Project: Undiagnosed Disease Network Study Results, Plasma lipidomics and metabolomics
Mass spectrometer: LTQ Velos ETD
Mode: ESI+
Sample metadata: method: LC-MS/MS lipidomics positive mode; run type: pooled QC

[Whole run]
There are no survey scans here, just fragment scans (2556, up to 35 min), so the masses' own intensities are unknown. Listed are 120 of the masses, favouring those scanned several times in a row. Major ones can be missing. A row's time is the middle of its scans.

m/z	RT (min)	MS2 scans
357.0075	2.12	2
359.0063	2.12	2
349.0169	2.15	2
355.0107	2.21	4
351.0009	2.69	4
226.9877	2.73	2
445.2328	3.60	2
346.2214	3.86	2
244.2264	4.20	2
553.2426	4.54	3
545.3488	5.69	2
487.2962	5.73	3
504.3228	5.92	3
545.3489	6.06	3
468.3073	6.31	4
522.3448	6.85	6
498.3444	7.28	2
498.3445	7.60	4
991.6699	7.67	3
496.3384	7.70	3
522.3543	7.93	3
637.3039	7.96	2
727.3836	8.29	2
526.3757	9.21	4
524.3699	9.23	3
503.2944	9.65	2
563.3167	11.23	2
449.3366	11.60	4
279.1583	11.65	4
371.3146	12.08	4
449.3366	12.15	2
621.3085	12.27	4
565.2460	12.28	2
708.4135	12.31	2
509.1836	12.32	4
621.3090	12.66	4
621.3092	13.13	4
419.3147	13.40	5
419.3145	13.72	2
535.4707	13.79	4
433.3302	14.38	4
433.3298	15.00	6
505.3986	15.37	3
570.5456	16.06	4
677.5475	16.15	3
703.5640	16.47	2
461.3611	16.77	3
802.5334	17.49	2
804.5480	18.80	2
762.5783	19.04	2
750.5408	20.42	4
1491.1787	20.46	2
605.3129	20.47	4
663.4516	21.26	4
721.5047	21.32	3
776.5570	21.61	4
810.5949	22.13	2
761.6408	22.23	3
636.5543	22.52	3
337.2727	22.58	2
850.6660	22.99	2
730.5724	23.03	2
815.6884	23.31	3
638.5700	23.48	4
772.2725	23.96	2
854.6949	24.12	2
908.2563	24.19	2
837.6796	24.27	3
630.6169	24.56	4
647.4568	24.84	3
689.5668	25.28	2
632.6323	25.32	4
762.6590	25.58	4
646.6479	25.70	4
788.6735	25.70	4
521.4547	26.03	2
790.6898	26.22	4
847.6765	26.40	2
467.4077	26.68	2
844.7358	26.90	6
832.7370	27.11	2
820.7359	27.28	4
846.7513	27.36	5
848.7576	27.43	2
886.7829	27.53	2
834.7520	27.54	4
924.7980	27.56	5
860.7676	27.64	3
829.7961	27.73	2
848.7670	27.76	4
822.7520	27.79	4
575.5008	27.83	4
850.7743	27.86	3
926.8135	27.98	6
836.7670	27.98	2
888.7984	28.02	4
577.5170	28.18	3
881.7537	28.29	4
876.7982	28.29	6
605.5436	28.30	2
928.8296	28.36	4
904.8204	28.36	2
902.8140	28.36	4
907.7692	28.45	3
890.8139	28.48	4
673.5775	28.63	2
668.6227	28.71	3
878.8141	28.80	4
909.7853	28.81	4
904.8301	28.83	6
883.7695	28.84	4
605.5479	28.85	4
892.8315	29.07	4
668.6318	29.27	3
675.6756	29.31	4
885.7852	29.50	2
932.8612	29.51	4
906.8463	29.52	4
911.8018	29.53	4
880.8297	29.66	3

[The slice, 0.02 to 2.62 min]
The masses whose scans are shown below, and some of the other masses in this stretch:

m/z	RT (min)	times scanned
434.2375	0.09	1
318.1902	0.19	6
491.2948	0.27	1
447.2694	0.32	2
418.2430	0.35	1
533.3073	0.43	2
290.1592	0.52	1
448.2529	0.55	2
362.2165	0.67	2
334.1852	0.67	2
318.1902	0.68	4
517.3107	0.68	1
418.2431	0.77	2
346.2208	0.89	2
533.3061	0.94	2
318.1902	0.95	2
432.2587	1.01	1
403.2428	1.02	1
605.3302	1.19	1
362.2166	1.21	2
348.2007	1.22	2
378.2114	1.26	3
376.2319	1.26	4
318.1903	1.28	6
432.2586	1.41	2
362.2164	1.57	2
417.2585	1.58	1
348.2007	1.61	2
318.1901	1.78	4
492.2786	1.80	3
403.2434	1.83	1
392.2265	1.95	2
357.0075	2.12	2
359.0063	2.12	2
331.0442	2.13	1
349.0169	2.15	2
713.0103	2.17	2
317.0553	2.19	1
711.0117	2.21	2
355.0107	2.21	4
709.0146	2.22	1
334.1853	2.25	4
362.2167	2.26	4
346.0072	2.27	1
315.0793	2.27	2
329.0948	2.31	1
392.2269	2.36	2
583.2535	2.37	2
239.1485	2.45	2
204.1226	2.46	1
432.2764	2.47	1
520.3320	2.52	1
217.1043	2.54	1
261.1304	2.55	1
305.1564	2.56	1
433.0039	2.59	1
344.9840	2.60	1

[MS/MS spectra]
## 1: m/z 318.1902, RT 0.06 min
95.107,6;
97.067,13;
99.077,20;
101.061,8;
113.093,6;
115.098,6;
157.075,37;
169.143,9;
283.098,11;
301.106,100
The ion is C15H28NO6+. This scan alone may not settle the call. Some main peaks are unassigned, so the spectrum may be mixed.

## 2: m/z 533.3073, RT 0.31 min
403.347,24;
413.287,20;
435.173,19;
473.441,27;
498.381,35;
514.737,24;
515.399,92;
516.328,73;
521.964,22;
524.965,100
Tentative composition C28H46NaO8+. This scan alone may not settle the call. Some main peaks are unassigned, so the spectrum may be mixed.

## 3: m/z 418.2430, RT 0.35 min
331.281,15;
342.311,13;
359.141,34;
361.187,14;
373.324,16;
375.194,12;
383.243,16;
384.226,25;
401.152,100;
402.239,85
Not annotated.

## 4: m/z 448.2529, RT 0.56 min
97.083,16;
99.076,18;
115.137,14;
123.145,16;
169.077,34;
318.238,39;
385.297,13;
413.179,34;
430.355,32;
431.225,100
No confident match or formula.

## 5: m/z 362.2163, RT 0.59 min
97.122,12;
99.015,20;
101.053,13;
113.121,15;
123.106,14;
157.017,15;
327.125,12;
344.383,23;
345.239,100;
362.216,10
The ion is C17H32NO7+. This scan alone may not settle the call. Some main peaks are unassigned, so the spectrum may be mixed.

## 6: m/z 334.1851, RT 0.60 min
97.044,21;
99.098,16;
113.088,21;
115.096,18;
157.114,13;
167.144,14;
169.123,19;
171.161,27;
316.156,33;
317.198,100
Tentative composition C15H28NO7+. This scan alone may not settle the call. Some main peaks are unassigned, so the spectrum may be mixed.

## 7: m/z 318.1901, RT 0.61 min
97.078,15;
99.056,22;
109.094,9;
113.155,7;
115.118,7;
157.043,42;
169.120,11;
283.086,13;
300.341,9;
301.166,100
The ion is C15H28NO6+. This scan alone may not settle the call. Some main peaks are unassigned, so the spectrum may be mixed.

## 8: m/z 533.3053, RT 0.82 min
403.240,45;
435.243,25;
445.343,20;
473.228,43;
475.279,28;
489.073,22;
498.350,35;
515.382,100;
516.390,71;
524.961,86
Tentative composition C28H46NaO8+. This scan alone may not settle the call. Some main peaks are unassigned, so the spectrum may be mixed.

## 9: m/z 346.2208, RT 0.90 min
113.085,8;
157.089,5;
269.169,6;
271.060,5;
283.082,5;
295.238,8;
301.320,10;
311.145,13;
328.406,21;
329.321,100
The ion is C17H32NO6+. This scan alone may not settle the call. Some main peaks are unassigned, so the spectrum may be mixed.

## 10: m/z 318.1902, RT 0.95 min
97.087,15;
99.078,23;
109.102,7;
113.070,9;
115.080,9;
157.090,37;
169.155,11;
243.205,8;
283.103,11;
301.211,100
The ion is C15H28NO6+. This scan alone may not settle the call. Some main peaks are unassigned, so the spectrum may be mixed.

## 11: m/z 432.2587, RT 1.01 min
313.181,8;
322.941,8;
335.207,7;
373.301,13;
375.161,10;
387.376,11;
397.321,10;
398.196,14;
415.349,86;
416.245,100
Tentative composition C22H34N5O4+. This scan alone may not settle the call. Some main peaks are unassigned, so the spectrum may be mixed.

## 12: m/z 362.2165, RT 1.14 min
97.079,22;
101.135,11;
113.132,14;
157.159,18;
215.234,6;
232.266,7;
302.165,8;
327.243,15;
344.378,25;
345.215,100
The ion is C17H32NO7+. This scan alone may not settle the call.
Annotated peaks:
  157.159 C10H21O+
  113.132 C8H17+

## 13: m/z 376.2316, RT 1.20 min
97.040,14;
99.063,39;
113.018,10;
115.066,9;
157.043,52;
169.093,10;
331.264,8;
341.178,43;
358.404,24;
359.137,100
Low-mass fragments fit 97.040 C4H5N2O+.

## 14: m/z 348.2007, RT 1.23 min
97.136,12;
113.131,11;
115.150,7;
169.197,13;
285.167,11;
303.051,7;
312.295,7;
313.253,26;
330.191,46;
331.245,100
Tentative composition C16H30NO7+. This scan alone may not settle the call. Some main peaks are unassigned, so the spectrum may be mixed.

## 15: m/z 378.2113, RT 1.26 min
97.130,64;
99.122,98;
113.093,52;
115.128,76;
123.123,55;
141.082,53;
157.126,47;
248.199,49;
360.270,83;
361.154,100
Tentative composition C17H32NO8+. This scan alone may not settle the call. Some main peaks are unassigned, so the spectrum may be mixed.

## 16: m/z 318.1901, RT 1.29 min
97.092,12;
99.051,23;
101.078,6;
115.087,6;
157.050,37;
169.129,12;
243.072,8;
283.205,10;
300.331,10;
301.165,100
Tentative composition C15H28NO6+.
Annotated peaks:
  301.165 C15H25O6+ loss of NH3
  157.050 C7H9O4+ loss of C8H19NO2

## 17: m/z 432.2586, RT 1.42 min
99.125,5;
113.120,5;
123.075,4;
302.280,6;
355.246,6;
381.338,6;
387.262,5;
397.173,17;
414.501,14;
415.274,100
Tentative composition C21H38NO8+. This scan alone may not settle the call. Some main peaks are unassigned, so the spectrum may be mixed.

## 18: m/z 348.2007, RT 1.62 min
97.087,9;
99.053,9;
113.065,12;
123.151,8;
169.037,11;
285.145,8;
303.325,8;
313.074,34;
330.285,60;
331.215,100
Tentative composition C16H30NO7+. This scan alone may not settle the call. Some main peaks are unassigned, so the spectrum may be mixed.

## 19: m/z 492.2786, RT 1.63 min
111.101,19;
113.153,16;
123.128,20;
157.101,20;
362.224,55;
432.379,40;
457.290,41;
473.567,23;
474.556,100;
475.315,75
The ion is C23H42NO10+. This scan alone may not settle the call. Some main peaks are unassigned, so the spectrum may be mixed.

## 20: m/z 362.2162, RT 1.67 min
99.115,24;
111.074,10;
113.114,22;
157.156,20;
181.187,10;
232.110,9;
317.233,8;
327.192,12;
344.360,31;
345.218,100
The ion is C17H32NO7+. This scan alone may not settle the call.

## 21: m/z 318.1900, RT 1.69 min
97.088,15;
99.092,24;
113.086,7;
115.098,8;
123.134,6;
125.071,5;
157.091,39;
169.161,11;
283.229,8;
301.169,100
The ion is C15H28NO6+. This scan alone may not settle the call. Some main peaks are unassigned, so the spectrum may be mixed.

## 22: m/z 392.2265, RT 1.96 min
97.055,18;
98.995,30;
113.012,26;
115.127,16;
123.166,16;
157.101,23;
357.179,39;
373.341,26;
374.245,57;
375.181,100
Low-mass fragments fit 157.101 C12H13+.

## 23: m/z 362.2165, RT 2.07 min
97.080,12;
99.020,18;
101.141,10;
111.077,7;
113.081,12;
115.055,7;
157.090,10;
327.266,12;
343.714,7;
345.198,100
The ion is C17H32NO7+. This scan alone may not settle the call. Some main peaks are unassigned, so the spectrum may be mixed.

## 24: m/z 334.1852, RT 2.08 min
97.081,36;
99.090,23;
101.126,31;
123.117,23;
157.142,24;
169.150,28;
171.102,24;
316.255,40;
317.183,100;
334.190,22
The ion is C15H28NO7+. This scan alone may not settle the call. Some main peaks are unassigned, so the spectrum may be mixed.

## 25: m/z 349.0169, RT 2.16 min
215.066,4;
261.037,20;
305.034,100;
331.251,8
Tentative formulas, best first: C8H14O13P+, score 0.12.

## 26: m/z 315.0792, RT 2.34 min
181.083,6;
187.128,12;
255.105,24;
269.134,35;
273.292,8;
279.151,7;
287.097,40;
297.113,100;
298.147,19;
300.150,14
Tentative composition C10H16N2NaO8+. This ion alone may not settle the call.

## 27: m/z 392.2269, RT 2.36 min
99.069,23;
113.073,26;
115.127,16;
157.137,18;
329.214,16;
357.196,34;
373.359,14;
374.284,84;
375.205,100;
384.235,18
Tentative composition C18H34NO8+. This scan alone may not settle the call.

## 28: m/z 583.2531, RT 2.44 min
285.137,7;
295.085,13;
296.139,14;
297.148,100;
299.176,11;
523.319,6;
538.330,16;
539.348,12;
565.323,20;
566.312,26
Tentative composition C33H35N4O6+. This scan alone may not settle the call.
Annotated peaks:
  297.148 C19H21O3+
  296.139 C17H18N3O2+
  295.085 C20H11N2O+
  285.137 C20H17N2+

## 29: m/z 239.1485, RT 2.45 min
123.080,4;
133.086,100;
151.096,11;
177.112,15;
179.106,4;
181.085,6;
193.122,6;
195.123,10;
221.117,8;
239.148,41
[M+H]+ of C10H22O6, probably pentaethylene glycol, OCCOCCOCCOCCOCCO. Class: Organooxygen compounds.
Annotated peaks:
  239.148 C10H23O6+ precursor
  195.123 C8H19O5+ loss of C2H4O
  177.112 C8H17O4+ from *CCOCCOCCOCCO
  151.096 C6H15O4+ from *OCCOCCOCCO
  133.086 C6H13O3+ from *CCOCCOCCO
Structure candidates for C10H22O6 [M+H]+, most likely first:
  pentaethylene glycol, OCCOCCOCCOCCOCCO (89%)
  other (11%)

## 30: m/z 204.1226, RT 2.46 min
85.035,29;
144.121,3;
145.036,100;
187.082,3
Tentative composition C9H18NO4+. This scan alone may not settle the call.

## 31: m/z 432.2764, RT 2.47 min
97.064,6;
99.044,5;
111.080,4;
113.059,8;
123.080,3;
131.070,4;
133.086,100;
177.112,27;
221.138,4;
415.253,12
Tentative formulas, best first: C22H42NO5S+, score 0.80. Under C22H42NO5S+: assigned product ions: 131.070 C6H11O3+, 113.059 C6H9O2+, 99.044 C5H7O2+, 97.064 C6H9O+.

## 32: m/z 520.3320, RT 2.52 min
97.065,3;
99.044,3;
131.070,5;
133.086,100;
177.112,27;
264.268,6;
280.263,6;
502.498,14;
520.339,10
[M+NH4]+ of C22H46O12, probably undecaethylene glycol, OCCOCCOCCOCCOCCOCCOCCOCCOCCOCCOCCO.
Annotated peaks:
  280.263 C18H34NO+
  264.268 C18H34N+
  177.112 C8H17O4+ from *CCOCCOCCOCCO
  133.086 C6H13O3+ from *CCOCCOCCO
  131.070 C6H11O3+
Structure candidates for C22H46O12 [M+NH4]+, most likely first:
  undecaethylene glycol, OCCOCCOCCOCCOCCOCCOCCOCCOCCOCCOCCO (84%)
  other (16%)

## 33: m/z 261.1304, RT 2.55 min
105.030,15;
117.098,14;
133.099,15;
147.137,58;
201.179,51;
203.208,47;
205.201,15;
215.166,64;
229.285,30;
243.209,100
Tentative composition C10H22NaO6+. This ion alone may not settle the call.

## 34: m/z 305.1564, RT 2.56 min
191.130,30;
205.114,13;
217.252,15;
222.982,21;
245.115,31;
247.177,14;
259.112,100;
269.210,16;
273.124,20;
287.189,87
The ion is C12H26NaO7+. This ion alone may not settle the call.

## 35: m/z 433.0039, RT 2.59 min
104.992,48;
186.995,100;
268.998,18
Reads as salt cluster ion (C10H15O10Na6+).

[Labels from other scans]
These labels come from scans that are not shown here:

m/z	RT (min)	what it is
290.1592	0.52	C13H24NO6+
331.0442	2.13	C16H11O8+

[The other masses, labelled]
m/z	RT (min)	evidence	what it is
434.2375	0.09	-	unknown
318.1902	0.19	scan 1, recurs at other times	probably C15H28NO6+ (the spectrum may be mixed) (perhaps background, or a peak's tail)
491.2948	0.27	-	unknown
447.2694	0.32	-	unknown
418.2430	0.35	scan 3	unknown
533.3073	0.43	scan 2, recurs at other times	tentatively C28H46NaO8+ (the spectrum may be mixed) (perhaps background, or a peak's tail)
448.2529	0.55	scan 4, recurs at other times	unknown (perhaps background, or a peak's tail)
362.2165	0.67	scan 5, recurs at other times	probably C17H32NO7+ (the spectrum may be mixed) (perhaps background, or a peak's tail)
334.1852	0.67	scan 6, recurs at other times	tentatively C15H28NO7+ (the spectrum may be mixed) (perhaps background, or a peak's tail)
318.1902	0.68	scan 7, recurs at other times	probably C15H28NO6+ (the spectrum may be mixed) (perhaps background, or a peak's tail)
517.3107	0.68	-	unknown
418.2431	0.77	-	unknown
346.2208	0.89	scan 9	probably C17H32NO6+ (the spectrum may be mixed)
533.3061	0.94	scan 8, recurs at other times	tentatively C28H46NaO8+ (the spectrum may be mixed) (perhaps background, or a peak's tail)
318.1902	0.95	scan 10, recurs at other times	probably C15H28NO6+ (the spectrum may be mixed) (perhaps background, or a peak's tail)
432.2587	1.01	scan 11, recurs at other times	tentatively C22H34N5O4+ (the spectrum may be mixed) (perhaps background, or a peak's tail)
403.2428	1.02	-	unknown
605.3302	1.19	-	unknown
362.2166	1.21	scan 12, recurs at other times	probably C17H32NO7+ (perhaps background, or a peak's tail)
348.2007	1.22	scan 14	tentatively C16H30NO7+ (the spectrum may be mixed)
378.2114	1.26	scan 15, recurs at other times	tentatively C17H32NO8+ (the spectrum may be mixed) (perhaps background, or a peak's tail)
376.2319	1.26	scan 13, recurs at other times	unknown (perhaps background, or a peak's tail)
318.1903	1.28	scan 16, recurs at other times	tentatively C15H28NO6+ (perhaps background, or a peak's tail)
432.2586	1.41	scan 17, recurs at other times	tentatively C21H38NO8+ (the spectrum may be mixed) (perhaps background, or a peak's tail)
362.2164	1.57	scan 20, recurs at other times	probably C17H32NO7+ (perhaps background, or a peak's tail)
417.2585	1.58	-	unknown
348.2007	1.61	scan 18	tentatively C16H30NO7+ (the spectrum may be mixed)
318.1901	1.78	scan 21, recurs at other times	probably C15H28NO6+ (the spectrum may be mixed) (perhaps background, or a peak's tail)
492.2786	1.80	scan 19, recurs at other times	probably C23H42NO10+ (the spectrum may be mixed) (perhaps background, or a peak's tail)
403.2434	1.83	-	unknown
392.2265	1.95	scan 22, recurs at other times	unknown (perhaps background, or a peak's tail)
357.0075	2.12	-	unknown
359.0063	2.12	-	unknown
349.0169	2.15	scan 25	unknown
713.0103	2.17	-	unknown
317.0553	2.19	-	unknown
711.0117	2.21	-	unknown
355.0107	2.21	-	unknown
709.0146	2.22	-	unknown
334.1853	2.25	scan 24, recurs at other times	probably C15H28NO7+ (the spectrum may be mixed) (perhaps background, or a peak's tail)
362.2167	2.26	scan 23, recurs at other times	probably C17H32NO7+ (the spectrum may be mixed) (perhaps background, or a peak's tail)
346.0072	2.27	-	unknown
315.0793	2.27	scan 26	tentatively C10H16N2NaO8+
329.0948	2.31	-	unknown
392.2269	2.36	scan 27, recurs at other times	tentatively C18H34NO8+ (perhaps background, or a peak's tail)
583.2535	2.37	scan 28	tentatively C33H35N4O6+
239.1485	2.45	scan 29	likely pentaethylene glycol, C10H22O6 [M+H]+, usually a lab contaminant
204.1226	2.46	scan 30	tentatively C9H18NO4+
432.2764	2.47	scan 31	unknown
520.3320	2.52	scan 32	likely undecaethylene glycol, C22H46O12 [M+NH4]+, usually a lab contaminant
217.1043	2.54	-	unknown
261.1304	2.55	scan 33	tentatively C10H22NaO6+
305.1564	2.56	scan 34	probably C12H26NaO7+
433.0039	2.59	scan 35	probably a salt cluster ion
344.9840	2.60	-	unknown